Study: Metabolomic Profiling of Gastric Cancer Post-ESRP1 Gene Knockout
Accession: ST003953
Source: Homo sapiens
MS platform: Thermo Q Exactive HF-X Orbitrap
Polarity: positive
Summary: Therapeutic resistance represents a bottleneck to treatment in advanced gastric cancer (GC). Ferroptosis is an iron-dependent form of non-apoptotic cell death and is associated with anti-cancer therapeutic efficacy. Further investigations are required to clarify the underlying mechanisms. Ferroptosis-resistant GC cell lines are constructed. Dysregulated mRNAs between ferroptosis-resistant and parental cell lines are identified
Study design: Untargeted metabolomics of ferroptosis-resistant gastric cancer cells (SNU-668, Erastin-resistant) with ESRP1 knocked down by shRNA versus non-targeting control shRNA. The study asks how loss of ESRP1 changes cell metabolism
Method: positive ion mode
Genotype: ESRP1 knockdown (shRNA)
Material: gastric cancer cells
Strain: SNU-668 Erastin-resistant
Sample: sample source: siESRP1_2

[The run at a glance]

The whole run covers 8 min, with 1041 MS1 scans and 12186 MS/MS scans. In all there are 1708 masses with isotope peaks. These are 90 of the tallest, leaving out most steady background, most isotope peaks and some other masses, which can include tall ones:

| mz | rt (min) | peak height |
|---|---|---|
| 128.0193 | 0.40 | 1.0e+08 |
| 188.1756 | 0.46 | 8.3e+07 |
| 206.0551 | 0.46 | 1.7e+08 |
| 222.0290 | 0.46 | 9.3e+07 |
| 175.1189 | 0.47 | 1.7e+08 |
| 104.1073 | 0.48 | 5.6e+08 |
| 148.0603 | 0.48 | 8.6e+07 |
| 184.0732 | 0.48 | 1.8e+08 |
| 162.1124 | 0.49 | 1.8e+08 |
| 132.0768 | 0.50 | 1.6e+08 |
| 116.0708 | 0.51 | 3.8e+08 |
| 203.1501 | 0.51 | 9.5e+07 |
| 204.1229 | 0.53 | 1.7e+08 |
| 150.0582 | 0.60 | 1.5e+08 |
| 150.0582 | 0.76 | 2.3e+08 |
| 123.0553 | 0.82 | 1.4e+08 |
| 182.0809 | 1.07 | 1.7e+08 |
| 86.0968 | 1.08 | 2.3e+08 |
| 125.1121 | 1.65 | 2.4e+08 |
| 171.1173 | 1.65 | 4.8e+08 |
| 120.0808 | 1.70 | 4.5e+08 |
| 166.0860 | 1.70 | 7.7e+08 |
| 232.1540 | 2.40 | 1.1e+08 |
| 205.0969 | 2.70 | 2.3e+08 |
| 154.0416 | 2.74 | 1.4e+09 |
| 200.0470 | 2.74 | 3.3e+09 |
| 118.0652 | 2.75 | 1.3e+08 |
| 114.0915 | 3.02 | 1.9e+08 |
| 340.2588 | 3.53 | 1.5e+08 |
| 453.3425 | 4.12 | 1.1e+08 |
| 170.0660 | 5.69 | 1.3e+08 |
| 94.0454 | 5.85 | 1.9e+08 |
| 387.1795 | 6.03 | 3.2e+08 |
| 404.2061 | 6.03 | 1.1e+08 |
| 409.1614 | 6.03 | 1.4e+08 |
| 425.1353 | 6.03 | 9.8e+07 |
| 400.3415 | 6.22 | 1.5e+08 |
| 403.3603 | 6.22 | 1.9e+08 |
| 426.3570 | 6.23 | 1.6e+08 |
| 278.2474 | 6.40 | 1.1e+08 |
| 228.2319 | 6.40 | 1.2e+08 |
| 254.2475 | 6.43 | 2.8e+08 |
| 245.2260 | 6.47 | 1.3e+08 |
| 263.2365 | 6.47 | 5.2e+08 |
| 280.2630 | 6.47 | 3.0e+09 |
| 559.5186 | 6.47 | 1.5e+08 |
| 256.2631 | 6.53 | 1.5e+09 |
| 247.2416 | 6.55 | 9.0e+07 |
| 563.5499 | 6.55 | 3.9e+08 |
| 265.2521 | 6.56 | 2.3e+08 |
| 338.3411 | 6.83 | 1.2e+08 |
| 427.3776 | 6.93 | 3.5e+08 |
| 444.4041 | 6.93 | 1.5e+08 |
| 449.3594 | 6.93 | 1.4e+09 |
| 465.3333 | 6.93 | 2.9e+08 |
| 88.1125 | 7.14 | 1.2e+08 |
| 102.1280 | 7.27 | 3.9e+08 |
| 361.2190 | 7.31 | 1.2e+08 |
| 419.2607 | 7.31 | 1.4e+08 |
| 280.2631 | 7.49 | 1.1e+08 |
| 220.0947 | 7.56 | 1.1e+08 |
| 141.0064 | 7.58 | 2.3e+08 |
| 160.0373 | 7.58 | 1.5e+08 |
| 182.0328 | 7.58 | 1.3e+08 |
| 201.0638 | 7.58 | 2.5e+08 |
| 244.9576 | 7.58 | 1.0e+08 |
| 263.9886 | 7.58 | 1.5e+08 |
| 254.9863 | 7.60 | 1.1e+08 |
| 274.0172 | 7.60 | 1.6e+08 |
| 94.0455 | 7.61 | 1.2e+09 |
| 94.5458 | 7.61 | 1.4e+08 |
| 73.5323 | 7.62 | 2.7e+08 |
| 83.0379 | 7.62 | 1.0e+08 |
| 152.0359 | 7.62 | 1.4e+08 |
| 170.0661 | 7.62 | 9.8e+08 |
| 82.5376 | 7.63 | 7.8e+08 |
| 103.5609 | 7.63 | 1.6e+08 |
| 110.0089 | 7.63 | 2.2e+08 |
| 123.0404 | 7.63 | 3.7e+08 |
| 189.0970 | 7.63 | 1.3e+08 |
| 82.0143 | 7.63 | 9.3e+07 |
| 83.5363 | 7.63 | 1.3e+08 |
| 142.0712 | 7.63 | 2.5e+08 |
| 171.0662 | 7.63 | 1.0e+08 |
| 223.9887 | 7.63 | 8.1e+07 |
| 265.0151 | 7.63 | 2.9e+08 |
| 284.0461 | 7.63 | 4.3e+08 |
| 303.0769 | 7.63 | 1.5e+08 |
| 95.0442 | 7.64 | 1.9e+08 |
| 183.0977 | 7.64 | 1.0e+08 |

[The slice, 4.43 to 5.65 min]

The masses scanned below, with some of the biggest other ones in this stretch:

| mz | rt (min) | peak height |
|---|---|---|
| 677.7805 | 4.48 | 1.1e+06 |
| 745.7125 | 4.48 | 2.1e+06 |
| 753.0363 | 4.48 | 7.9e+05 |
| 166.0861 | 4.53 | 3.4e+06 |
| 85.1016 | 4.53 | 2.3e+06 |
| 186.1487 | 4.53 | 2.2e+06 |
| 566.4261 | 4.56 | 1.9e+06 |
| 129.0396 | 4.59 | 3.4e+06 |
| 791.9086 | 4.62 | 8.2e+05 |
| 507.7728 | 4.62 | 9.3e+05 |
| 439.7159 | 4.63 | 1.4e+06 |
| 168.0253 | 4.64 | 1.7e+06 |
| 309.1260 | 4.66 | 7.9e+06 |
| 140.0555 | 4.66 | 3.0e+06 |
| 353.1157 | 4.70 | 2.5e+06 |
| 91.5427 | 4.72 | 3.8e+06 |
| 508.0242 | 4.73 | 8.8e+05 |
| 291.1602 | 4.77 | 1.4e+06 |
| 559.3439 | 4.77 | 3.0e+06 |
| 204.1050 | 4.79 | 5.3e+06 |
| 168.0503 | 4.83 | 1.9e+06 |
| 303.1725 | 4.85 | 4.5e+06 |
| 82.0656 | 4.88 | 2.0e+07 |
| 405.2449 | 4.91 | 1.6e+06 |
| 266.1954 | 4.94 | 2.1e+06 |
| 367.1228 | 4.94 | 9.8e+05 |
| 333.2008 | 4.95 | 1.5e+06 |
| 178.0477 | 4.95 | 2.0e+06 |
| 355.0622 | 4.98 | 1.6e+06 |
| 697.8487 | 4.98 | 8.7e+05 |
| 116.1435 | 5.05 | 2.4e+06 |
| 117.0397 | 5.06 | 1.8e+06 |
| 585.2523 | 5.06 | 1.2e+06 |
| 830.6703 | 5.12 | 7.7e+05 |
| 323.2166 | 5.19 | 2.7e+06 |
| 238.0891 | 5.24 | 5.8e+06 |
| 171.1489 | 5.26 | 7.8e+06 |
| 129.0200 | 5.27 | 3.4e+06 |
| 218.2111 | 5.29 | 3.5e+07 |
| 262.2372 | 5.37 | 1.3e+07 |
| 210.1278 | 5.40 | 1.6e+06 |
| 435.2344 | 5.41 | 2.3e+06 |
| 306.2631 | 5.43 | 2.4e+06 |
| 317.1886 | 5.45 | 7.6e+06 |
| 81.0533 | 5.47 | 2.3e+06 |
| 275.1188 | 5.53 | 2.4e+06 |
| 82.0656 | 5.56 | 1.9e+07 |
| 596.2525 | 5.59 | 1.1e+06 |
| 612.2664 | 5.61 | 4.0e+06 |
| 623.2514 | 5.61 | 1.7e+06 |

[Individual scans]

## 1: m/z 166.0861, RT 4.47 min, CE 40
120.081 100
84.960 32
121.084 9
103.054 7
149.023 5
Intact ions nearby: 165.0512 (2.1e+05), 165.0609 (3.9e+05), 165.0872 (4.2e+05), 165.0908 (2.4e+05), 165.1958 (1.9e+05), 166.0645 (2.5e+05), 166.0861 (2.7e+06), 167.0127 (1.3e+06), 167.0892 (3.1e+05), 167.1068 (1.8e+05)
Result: [M+H]+ of C9H11NO2, probably Phenylalanine, NC(Cc1ccccc1)C(=O)O. Confidence 0.83.
Peak formulas, by exact mass: m/z 103.054 C8H7+; m/z 120.081 C8H10N+ phenylalanine immonium
Candidates for C9H11NO2 [M+H]+, with the chance of each: Phenylalanine, NC(Cc1ccccc1)C(=O)O: 0.83; something else: 0.17

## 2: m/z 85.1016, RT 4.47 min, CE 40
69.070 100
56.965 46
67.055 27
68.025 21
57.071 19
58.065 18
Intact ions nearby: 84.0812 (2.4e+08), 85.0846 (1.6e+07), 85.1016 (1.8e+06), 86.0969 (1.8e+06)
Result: By mass alone: 69.070 C5H9+. No formula scored well. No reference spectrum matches. The spectrum may be mixed.

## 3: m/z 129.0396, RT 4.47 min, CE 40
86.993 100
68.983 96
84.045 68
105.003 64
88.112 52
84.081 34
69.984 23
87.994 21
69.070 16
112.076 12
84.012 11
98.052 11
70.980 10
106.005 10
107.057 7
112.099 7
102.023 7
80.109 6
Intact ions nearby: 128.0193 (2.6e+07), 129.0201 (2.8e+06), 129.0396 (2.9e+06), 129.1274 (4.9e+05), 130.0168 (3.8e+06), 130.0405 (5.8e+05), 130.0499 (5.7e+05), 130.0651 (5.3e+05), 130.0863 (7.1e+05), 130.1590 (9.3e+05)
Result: Likely magnesium adduct ion: MgC4H9O3+. Confidence 0.75. The spectrum may be mixed.

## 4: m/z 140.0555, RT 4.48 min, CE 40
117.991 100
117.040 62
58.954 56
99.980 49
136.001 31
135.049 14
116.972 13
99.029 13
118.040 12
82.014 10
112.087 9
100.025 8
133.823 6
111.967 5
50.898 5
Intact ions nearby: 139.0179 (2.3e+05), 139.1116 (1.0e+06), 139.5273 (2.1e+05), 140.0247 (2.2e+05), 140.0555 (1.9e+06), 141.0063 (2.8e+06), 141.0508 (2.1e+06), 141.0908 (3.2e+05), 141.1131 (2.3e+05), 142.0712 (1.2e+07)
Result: Likely magnesium adduct ion: MgC5H10NO2+. Confidence 0.67.

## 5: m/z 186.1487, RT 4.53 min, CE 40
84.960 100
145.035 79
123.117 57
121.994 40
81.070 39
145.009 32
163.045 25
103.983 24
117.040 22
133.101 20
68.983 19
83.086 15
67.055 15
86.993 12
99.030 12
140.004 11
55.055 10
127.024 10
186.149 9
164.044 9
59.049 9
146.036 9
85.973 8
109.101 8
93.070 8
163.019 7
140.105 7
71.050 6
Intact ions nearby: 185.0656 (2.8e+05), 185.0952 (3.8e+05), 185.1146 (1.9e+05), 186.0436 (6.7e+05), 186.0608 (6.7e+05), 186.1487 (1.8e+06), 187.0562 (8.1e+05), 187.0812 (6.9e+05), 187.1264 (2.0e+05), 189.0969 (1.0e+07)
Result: Best ion formula, uncertain: C10H20NO2+. Some main peaks are unassigned, so the spectrum may be mixed.

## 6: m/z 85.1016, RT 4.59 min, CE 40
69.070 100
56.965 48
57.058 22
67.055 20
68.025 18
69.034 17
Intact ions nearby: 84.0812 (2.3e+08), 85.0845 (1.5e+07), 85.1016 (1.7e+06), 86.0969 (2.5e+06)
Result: By mass alone: 69.070 C5H9+. No formula scored well. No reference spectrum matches. The spectrum may be mixed.

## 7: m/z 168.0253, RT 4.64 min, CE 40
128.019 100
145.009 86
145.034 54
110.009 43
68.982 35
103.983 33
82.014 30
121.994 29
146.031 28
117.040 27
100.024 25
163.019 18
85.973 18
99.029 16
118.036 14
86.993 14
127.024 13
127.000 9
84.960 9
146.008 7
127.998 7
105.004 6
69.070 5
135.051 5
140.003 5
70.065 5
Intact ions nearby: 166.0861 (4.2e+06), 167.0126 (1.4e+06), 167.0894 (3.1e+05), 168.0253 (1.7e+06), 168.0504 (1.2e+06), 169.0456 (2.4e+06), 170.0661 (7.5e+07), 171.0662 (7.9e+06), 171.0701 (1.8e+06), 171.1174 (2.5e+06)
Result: Likely magnesium adduct ion: MgC4H6N3O3+. Confidence 0.53.

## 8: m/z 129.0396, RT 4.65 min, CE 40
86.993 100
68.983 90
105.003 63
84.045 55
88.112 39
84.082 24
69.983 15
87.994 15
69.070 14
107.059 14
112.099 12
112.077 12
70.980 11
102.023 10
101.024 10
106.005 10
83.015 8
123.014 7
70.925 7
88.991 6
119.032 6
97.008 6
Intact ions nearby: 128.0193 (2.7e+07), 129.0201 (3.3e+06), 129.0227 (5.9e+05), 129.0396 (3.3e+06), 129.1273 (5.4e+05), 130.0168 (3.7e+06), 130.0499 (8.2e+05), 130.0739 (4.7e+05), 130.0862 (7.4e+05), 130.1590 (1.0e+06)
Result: Likely magnesium adduct ion: MgC4H9O3+. Confidence 0.91. The spectrum may be mixed.

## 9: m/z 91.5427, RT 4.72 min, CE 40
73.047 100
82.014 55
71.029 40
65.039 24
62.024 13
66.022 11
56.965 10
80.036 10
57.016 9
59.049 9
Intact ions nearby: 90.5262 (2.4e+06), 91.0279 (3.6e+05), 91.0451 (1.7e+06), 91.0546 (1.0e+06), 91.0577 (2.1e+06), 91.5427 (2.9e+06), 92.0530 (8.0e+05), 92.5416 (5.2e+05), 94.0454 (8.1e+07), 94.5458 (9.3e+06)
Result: No formula scored well. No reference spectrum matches. The spectrum may be mixed.

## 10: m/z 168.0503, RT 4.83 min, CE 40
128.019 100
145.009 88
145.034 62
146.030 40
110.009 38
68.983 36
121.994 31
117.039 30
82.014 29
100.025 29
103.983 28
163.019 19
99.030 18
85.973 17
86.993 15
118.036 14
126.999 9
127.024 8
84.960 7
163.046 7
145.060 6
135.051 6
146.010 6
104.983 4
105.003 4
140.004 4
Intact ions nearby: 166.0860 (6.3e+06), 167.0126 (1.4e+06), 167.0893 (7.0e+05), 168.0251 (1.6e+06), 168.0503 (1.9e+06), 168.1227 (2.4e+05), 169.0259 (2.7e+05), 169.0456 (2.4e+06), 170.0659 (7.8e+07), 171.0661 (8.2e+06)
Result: Likely magnesium adduct ion: MgC6H10NO3+. Confidence 0.54.

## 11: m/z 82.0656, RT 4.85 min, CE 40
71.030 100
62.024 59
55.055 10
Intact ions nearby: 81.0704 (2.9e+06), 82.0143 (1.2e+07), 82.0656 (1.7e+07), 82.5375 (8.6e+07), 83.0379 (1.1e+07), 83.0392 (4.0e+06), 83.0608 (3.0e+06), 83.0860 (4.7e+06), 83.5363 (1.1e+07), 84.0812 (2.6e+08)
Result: By mass alone: 55.055 C4H7+. No formula scored well. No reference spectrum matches. The spectrum may be mixed.

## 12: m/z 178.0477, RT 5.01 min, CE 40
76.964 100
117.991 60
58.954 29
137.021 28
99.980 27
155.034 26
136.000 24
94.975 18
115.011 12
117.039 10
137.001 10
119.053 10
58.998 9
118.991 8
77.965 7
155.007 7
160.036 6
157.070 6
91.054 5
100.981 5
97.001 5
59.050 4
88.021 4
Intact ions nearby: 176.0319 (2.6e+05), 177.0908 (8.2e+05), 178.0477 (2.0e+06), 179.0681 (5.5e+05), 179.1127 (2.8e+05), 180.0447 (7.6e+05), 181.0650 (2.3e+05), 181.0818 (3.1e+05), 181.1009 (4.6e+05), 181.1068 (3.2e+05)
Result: Mass differences fit C3H6 to 136.000. No formula scored well. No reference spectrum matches.

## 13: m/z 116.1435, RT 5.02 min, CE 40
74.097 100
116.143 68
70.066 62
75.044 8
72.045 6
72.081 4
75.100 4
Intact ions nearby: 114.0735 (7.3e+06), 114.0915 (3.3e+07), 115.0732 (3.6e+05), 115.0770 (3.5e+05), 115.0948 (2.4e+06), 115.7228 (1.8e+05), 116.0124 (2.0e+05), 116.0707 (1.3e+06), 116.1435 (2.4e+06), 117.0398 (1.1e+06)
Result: Ion C7H18N+, likely [M+H]+ of C7H17N; structure open. Confidence 0.88. Likely class: Organonitrogen compounds.
Peak formulas, by exact mass: m/z 72.081 C4H10N+; m/z 74.097 C4H12N+; m/z 116.143 precursor

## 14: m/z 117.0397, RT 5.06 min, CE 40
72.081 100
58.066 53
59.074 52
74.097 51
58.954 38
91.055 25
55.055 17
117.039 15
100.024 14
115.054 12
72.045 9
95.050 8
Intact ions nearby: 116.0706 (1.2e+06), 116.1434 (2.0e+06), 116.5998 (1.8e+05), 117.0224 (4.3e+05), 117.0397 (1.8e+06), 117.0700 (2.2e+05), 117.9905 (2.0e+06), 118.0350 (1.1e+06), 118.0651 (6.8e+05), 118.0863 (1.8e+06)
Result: No formula scored well. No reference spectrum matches.

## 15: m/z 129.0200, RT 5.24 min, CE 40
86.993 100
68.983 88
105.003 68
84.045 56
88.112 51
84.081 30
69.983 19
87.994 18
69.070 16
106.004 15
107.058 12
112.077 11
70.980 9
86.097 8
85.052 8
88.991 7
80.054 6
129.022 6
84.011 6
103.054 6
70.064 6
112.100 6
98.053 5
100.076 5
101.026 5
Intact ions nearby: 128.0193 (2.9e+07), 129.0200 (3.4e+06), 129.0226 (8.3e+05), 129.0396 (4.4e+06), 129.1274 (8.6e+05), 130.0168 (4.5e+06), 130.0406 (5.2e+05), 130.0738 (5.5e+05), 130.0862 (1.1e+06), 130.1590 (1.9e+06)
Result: No formula scored well. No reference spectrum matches. The spectrum may be mixed.

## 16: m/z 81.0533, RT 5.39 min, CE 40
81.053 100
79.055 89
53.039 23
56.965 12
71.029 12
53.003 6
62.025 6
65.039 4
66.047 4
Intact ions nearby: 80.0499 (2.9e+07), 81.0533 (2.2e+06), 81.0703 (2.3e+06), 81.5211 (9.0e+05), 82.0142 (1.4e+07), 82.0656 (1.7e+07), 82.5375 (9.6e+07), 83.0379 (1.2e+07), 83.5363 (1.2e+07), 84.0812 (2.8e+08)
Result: No formula scored well. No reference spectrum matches. The spectrum may be mixed.

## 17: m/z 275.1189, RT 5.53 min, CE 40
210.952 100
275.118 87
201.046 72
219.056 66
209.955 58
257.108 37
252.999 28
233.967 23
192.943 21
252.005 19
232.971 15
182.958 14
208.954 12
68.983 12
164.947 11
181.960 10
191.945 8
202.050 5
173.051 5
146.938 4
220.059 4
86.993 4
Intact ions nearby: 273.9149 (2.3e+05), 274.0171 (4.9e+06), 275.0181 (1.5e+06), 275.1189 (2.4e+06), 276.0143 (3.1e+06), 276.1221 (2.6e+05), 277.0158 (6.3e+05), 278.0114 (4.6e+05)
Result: Mass differences fit H2O to 257.108, C4H8 to 219.056. No formula scored well. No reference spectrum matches.

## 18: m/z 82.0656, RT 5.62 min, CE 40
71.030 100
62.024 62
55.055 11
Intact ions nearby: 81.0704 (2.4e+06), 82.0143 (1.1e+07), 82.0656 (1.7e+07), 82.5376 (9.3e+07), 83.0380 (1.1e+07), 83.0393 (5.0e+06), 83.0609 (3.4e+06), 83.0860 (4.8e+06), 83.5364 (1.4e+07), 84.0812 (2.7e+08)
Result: By mass alone: 55.055 C4H7+. No formula scored well. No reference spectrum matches. The spectrum may be mixed.

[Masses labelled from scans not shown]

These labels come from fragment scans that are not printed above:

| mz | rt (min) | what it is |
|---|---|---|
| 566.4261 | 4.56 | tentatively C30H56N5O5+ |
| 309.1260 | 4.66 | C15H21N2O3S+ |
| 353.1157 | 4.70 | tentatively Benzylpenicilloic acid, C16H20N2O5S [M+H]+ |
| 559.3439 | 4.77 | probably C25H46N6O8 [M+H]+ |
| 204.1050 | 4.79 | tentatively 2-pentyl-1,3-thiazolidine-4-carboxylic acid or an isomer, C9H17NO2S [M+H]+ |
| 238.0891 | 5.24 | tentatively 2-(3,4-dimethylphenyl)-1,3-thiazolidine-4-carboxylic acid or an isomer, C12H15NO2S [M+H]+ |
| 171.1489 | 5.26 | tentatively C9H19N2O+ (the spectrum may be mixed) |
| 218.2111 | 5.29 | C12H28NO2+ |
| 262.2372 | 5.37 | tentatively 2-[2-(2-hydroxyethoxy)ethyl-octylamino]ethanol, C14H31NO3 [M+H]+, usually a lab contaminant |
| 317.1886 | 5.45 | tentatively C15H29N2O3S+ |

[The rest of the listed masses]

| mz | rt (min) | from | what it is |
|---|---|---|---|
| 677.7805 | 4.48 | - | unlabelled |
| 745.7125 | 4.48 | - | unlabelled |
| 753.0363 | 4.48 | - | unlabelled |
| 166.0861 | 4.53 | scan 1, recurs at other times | likely Phenylalanine, C9H11NO2 [M+H]+ (perhaps background, or a peak's tail) |
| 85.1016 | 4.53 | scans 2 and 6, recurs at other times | unlabelled (perhaps background, or a peak's tail) |
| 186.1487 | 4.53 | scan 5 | tentatively C10H20NO2+ (the spectrum may be mixed) |
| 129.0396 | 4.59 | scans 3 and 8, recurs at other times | probably a magnesium adduct ion (perhaps background, or a peak's tail) |
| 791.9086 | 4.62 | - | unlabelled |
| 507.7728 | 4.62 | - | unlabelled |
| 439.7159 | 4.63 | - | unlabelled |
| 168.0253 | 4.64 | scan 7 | probably a magnesium adduct ion |
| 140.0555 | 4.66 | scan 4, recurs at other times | probably a magnesium adduct ion (perhaps background, or a peak's tail) |
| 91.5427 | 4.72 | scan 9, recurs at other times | unlabelled (perhaps background, or a peak's tail) |
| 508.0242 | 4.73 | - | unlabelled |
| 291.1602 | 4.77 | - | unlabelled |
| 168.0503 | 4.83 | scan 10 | probably a magnesium adduct ion |
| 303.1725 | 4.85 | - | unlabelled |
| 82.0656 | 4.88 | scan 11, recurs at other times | unlabelled (perhaps background, or a peak's tail) |
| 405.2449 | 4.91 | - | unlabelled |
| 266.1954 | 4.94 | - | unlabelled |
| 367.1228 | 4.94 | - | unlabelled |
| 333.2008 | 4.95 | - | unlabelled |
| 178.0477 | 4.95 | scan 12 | unlabelled |
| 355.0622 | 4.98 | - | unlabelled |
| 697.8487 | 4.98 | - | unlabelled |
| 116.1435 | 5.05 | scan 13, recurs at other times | probably C7H17N [M+H]+ (perhaps background, or a peak's tail) |
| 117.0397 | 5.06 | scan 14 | unlabelled |
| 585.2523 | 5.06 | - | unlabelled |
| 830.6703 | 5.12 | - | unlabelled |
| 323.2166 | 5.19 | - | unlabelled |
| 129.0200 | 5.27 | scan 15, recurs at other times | unlabelled (perhaps background, or a peak's tail) |
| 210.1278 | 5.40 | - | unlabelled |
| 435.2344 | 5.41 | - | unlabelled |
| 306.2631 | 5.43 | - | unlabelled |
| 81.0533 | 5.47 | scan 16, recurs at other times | unlabelled (perhaps background, or a peak's tail) |
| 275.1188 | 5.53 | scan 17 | unlabelled |
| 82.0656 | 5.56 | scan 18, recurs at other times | unlabelled (perhaps background, or a peak's tail) |
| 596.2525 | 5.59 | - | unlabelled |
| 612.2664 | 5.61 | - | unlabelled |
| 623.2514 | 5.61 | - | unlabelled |